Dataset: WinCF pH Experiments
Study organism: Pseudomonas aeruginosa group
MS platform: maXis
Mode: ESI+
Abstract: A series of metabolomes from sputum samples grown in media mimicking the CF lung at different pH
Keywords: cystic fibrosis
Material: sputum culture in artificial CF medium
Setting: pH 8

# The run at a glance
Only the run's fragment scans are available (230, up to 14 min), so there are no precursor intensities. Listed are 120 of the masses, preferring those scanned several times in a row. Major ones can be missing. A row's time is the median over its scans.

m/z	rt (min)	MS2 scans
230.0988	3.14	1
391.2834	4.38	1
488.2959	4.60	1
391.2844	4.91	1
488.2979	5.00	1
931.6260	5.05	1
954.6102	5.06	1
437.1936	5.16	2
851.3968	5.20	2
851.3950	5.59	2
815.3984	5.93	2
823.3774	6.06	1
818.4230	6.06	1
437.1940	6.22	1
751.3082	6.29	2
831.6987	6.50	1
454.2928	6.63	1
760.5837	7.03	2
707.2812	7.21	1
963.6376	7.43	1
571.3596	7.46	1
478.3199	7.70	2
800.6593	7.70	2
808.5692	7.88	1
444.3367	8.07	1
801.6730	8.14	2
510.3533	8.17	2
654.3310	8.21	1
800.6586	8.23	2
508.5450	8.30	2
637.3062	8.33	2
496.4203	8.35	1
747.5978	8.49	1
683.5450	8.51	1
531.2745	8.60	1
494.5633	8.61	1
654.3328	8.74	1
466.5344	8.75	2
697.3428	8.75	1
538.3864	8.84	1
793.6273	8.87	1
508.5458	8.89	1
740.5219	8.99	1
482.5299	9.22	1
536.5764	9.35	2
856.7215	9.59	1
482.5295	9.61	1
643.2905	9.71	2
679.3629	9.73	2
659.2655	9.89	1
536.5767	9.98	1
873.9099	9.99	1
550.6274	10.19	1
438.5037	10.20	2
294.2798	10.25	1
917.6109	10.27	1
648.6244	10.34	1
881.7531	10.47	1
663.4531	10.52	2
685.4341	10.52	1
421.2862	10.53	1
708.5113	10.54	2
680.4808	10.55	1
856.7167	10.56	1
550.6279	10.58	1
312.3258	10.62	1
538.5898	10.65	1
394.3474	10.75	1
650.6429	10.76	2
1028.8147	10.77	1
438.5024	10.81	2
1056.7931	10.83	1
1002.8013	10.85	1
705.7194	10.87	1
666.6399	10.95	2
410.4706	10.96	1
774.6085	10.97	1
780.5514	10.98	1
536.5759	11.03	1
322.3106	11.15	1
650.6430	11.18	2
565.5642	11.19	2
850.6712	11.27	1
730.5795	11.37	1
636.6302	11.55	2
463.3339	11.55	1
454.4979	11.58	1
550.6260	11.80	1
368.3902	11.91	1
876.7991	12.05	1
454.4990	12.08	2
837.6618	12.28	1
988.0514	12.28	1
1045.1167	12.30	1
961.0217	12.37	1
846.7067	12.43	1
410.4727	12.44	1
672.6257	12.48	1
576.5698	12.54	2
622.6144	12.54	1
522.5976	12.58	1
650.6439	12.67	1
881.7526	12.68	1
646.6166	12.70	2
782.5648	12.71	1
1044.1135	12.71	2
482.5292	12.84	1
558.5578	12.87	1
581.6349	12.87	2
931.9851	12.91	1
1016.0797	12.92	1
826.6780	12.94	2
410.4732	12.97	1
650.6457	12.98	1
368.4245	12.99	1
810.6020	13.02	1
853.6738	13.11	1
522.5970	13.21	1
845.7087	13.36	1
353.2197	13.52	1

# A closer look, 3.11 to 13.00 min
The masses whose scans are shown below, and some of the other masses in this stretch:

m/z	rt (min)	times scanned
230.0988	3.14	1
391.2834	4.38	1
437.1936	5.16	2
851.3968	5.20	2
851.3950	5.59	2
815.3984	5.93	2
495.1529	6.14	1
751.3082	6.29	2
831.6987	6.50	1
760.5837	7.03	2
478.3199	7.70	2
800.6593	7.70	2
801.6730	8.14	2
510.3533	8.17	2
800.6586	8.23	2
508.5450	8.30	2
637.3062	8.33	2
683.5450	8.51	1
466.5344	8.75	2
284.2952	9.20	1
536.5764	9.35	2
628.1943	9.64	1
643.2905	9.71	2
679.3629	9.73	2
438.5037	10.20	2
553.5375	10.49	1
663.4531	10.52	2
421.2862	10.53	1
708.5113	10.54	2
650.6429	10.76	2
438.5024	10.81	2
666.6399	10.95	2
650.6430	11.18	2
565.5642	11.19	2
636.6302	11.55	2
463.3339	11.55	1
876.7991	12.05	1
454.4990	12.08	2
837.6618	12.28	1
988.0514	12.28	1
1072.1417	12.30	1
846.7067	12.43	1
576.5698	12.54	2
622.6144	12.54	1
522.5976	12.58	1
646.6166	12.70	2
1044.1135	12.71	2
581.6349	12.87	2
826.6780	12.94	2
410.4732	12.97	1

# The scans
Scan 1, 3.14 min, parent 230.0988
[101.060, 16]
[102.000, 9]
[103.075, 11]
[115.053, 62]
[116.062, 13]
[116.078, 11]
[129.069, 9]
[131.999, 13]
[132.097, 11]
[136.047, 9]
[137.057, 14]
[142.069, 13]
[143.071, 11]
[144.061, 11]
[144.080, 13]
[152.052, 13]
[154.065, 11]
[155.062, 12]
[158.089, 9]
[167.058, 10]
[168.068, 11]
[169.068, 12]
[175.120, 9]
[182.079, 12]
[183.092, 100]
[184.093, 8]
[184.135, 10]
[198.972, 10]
Losses from the precursor: C6H6 to 152.052. Fragments with one fitting formula: 144.080 C10H10N+, 129.069 C10H9+, 101.060 C5H9O2+.

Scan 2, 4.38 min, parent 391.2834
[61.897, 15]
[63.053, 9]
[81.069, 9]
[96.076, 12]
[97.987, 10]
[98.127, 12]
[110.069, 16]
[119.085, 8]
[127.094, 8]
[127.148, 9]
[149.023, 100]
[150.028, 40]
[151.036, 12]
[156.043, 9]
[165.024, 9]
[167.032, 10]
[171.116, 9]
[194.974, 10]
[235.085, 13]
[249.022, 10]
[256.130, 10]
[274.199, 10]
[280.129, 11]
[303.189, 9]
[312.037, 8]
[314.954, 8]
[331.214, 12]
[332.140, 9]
Ion formula C24H39O4+; adduct and structure open. Much of the strong signal is not assigned to this ion.

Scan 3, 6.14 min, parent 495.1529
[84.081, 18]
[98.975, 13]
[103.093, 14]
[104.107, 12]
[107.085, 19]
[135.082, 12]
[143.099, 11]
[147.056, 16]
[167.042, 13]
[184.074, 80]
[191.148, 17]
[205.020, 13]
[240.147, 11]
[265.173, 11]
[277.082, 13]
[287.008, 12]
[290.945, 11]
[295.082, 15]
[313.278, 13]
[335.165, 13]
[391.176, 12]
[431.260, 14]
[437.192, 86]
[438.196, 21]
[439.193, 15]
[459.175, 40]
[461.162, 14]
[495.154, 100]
Losses from the precursor: HCl to 459.175. Fragments with one fitting formula: 107.085 C8H11+, 104.107 C5H14NO+, 84.081 C5H10N+.

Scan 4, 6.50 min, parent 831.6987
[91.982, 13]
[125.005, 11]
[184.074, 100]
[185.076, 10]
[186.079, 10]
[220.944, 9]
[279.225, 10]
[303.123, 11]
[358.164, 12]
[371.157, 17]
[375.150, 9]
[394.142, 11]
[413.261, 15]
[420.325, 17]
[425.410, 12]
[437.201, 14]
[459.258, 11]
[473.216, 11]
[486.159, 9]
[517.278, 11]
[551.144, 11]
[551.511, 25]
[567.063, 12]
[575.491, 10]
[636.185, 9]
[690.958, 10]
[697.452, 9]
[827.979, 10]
Best ion formula, uncertain: C47H96N2O7P+. A better scan would help confirm this.
Fragment ions: m/z 184.074 C5H15NO4P+; m/z 425.410 C26H53N2O2+; m/z 551.511 C34H67N2O3+

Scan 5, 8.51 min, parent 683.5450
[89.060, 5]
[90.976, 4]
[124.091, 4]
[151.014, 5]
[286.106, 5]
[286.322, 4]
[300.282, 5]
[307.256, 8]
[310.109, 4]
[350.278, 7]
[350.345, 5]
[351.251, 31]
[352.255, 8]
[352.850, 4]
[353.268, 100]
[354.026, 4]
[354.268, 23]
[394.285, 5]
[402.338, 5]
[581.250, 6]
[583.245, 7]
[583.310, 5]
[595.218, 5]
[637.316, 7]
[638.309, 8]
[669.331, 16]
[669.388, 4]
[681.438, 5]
Best ion formula, uncertain: C38H76NaO8+. A better scan would help confirm this.

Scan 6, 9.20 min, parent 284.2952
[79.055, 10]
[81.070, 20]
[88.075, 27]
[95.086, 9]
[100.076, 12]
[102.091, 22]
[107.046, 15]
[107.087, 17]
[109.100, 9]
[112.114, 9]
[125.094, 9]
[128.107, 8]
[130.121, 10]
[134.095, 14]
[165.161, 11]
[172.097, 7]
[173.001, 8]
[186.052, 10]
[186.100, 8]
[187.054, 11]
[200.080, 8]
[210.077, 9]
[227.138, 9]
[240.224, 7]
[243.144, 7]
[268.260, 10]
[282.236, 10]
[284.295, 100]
Ion formula C18H38NO+; adduct and structure open.

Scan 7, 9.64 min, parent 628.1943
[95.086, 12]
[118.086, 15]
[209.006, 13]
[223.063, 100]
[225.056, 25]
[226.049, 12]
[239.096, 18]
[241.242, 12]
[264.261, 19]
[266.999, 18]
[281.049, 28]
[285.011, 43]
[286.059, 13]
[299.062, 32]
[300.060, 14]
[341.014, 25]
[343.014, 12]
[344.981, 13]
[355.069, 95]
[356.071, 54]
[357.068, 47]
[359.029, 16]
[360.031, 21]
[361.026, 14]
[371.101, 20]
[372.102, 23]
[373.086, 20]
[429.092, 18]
Fragments with one fitting formula: 118.086 C5H12NO2+, 95.086 C7H11+.

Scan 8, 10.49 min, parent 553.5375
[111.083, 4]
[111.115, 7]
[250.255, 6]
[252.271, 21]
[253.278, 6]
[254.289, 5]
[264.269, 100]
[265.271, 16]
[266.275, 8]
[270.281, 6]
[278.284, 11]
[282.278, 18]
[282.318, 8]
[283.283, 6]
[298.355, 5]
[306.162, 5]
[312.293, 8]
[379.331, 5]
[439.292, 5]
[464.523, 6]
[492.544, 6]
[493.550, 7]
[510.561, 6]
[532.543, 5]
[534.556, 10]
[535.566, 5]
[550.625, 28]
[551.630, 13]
Tentatively the lipid Cer 35:1;O2 (C35H69NO3, [M+H]+). What was isolated is the M+1 isotope of that ion.

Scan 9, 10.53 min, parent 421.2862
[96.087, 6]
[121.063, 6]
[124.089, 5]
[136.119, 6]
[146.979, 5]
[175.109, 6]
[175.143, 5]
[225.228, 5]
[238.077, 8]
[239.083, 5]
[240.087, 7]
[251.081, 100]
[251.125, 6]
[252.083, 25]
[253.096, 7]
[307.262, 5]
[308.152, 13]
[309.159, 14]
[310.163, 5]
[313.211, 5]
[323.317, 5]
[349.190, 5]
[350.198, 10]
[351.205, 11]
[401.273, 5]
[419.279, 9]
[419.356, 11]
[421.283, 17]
Ion C27H37N2O2+, likely [M+H]+ of C27H36N2O2; structure open. Likely class: Anthracenes.
Candidates for C27H36N2O2 [M+H]+, with the chance of each: 0.38 1-(2-ethylhexylamino)-4-(pentylamino)anthracene-9,10-dione, CCCCCNc1ccc(NCC(CC)CCCC)c2c1C(=O)c1ccccc1C2=O; 0.17 CCCCC(CC)CNc1ccc(NCCC(C)C)c2c1C(=O)c1ccccc1C2=O; 0.45 something else
Fragment ions: m/z 175.143 C8H19N2O2+; m/z 251.081 C15H11N2O2+; m/z 253.096 C15H13N2O2+; m/z 308.152 C19H20N2O2+•; m/z 309.159 C19H21N2O2+; m/z 349.190 C22H25N2O2+ (C5H12 lost); m/z 351.205 C22H27N2O2+ (C5H10 lost); m/z 421.283 precursor

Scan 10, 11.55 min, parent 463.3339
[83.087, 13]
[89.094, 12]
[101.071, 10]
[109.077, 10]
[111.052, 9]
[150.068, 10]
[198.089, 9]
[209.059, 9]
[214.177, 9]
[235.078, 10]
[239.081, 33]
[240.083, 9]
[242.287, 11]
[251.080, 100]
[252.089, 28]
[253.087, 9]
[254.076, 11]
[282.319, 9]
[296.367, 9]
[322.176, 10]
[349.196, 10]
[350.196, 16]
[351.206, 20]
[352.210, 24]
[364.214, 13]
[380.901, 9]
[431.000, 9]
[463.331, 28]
Best ion formula, uncertain: C30H43N2O2+. A better scan would help confirm this.
Candidates for C30H42N2O2 [M+H]+, with the chance of each: 0.23 1,4-bis(2-ethylhexylamino)anthracene-9,10-dione, CCCCC(CC)CNc1ccc(NCC(CC)CCCC)c2c1C(=O)c1ccccc1C2=O; 0.10 1,4-bis(octylamino)anthracene-9,10-dione, CCCCCCCCNc1ccc(NCCCCCCCC)c2c1C(=O)c1ccccc1C2=O; 0.67 something else
Fragment ions: m/z 101.071 C4H9N2O+; m/z 109.077 C6H9N2+; m/z 150.068 C9H10O2+•; m/z 209.059 C14H9O2+; m/z 239.081 C14H11N2O2+; m/z 251.080 C15H11N2O2+; m/z 252.089 C15H12N2O2+•; m/z 350.196 C22H26N2O2+•; m/z 351.206 C22H27N2O2+; m/z 364.214 C23H28N2O2+•; m/z 463.331 precursor

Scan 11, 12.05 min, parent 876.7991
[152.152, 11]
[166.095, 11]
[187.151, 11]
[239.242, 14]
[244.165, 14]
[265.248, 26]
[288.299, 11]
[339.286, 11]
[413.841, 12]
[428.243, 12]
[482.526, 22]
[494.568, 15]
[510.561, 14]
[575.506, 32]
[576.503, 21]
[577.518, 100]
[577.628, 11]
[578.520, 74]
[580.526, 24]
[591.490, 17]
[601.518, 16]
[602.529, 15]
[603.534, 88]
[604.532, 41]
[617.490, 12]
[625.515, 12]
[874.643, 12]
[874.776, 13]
Ion formula C55H106NO6+; adduct and structure open.

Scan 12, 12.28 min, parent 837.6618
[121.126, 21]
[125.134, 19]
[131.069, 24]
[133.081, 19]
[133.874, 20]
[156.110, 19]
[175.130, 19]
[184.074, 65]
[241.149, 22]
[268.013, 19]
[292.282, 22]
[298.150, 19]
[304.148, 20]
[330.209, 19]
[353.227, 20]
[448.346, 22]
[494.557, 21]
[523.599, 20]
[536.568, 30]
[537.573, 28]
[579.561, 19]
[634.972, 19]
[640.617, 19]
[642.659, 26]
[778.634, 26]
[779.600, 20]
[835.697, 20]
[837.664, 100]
Best ion formula, uncertain: C49H91NO7P+. What was isolated is the M+1 isotope of that ion.

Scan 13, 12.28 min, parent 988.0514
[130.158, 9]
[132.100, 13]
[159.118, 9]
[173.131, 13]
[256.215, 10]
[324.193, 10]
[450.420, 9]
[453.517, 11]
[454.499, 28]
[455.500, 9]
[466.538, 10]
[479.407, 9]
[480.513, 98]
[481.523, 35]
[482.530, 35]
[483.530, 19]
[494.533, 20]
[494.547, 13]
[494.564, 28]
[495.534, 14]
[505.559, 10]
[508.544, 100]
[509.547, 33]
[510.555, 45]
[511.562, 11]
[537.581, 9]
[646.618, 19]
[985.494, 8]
Fragments with one fitting formula: 159.118 C12H15+, 130.158 C8H20N+.

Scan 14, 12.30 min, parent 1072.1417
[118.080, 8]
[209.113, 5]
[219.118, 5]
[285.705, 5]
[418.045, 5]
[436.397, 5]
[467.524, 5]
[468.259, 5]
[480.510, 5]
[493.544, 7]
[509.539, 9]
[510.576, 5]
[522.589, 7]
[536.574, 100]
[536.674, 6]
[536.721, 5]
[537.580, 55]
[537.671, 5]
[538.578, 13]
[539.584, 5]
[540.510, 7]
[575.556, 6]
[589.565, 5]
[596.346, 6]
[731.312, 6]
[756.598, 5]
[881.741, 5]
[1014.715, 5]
Best ion formula, uncertain: C72H147N2O2+. This ion alone may not settle the call. Much of the strong signal is not assigned to this ion.

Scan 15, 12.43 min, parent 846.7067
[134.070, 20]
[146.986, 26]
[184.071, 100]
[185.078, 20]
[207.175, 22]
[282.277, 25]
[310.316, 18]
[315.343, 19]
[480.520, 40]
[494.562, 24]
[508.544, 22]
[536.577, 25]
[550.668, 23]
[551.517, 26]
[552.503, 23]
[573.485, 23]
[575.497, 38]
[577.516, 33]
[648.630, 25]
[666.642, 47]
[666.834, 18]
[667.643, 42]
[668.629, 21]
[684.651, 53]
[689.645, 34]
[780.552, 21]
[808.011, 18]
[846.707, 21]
Losses from the precursor: C6H10O5 to 684.651, C6H12O6 to 666.642.

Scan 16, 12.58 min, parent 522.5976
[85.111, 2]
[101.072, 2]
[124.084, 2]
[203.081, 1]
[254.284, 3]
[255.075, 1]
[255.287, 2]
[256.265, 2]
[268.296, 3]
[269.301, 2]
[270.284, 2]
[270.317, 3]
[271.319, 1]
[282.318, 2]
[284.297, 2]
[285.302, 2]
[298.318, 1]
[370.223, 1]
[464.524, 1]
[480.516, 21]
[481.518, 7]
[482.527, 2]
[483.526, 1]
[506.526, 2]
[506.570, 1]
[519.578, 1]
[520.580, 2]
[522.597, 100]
Best ion formula, uncertain: C36H76N+.

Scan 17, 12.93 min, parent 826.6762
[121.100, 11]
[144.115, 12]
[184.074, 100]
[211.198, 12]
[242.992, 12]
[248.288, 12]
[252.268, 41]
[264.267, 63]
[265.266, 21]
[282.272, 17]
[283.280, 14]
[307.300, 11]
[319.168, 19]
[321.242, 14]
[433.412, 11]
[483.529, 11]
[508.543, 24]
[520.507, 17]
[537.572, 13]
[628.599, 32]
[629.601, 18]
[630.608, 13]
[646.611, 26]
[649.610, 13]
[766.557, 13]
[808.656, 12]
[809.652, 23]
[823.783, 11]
Losses from the precursor: NH3 to 809.652, C6H12O6 to 646.611.

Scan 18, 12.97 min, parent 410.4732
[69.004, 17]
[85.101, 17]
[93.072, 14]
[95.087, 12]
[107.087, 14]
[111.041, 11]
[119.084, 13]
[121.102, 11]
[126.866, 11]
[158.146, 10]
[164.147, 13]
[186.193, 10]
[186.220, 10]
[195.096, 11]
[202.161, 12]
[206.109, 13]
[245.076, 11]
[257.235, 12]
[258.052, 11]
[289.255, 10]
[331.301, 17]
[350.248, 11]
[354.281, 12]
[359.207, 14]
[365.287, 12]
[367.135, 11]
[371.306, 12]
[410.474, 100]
Best ion formula, uncertain: C28H60N+. A better scan would help confirm this. Much of the strong signal is not assigned to this ion.

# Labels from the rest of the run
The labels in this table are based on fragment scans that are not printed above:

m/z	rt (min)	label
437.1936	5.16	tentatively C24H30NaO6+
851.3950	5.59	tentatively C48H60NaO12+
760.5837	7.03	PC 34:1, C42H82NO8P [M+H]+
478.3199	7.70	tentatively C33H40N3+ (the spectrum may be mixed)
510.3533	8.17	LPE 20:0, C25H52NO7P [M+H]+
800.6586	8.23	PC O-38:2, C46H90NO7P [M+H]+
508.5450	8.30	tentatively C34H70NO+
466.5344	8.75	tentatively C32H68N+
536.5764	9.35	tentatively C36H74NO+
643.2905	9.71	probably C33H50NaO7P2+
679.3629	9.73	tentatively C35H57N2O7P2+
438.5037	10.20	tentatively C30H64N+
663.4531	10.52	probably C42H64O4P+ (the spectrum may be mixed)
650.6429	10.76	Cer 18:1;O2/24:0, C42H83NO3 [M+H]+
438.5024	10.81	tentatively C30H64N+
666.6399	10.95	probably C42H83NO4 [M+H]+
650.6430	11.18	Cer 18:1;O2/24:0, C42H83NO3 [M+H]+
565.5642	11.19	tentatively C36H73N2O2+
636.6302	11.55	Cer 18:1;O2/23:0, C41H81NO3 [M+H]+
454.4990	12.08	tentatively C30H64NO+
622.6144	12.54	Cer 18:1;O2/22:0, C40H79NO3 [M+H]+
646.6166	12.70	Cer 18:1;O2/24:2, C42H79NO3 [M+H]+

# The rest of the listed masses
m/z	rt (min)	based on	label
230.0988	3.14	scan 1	not assigned
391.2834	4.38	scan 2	probably C24H39O4+ (the spectrum may be mixed)
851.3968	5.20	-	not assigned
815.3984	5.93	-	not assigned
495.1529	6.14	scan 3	not assigned
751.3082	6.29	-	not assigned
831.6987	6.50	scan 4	tentatively C47H96N2O7P+
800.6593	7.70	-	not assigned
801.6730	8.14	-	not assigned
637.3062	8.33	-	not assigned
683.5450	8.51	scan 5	tentatively C38H76NaO8+
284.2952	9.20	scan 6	probably C18H38NO+
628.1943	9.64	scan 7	not assigned
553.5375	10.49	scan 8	perhaps an isotope peak of C35H70NO3+
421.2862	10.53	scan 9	probably C27H36N2O2 [M+H]+
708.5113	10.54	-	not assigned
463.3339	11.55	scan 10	tentatively C30H43N2O2+
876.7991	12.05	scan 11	probably C55H106NO6+
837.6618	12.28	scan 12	perhaps an isotope peak of C49H91NO7P+
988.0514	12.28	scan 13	not assigned
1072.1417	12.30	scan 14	tentatively C72H147N2O2+ (the spectrum may be mixed)
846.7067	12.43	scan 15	not assigned
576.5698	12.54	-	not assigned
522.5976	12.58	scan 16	tentatively C36H76N+
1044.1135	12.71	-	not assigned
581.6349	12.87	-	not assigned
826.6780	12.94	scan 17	not assigned
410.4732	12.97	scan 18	tentatively C28H60N+ (the spectrum may be mixed)